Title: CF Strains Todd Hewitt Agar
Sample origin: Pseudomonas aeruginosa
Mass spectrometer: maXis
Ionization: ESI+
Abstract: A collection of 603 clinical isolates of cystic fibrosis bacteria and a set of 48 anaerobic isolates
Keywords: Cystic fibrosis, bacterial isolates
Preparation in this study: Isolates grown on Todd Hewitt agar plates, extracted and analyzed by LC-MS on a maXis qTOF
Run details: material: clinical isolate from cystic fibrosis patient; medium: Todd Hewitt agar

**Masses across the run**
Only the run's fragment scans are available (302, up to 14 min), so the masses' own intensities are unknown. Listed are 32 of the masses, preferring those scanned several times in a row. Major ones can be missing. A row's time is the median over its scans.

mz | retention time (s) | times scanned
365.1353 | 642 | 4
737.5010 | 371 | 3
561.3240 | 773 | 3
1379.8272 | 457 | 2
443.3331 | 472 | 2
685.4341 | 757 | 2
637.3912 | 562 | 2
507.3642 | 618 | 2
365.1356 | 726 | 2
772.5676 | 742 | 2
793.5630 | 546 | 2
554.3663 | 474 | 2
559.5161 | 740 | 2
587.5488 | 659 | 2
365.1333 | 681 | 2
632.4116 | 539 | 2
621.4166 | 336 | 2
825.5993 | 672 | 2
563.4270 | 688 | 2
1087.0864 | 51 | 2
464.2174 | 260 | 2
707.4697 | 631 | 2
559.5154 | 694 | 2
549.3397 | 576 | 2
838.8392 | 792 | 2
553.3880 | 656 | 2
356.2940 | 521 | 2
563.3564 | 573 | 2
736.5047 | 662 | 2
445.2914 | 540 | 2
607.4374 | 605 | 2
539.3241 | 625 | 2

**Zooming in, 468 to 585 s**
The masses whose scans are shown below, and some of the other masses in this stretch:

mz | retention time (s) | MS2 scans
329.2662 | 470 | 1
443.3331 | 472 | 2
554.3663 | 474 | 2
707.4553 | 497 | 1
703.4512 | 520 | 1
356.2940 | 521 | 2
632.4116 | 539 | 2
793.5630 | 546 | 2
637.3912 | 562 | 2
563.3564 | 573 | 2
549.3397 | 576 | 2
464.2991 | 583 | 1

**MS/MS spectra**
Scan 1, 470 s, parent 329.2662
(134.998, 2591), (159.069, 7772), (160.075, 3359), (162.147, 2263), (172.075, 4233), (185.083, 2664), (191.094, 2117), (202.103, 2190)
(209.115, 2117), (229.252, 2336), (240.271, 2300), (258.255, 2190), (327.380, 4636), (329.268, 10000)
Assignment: Tentative composition C22H34NO+. What was isolated is the M+1 isotope of that ion.

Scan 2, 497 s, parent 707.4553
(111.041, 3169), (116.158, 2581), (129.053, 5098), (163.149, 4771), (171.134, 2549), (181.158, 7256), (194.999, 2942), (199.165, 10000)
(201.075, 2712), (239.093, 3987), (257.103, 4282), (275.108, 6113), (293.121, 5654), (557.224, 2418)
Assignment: Tentative composition C36H67O13+. Another ion of the same compound would help confirm this.

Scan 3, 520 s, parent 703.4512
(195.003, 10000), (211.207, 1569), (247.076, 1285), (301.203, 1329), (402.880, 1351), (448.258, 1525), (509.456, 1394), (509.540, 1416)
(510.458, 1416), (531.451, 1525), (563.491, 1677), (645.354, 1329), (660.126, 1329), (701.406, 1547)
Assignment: Tentative composition C35H69NaO10P+.
Peak assignments:
  531.451: C31H64O4P+ (loss of C4H5NaO6)
  211.207: C14H27O+

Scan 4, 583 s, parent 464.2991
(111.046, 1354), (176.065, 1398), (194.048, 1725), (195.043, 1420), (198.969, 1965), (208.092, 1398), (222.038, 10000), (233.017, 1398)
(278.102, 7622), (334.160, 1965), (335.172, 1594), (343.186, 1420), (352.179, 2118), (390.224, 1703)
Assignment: Tentative composition C24H43NNaO6+.

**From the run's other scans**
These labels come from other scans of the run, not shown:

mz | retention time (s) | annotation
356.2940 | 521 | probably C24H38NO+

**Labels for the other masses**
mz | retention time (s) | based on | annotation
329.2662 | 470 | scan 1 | perhaps an isotope peak of C22H34NO+
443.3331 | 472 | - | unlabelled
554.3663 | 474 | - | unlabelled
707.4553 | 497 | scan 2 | tentatively C36H67O13+
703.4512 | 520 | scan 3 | tentatively C35H69NaO10P+
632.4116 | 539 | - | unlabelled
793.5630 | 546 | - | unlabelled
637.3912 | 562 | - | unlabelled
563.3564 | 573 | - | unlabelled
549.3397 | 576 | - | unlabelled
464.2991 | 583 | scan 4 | tentatively C24H43NNaO6+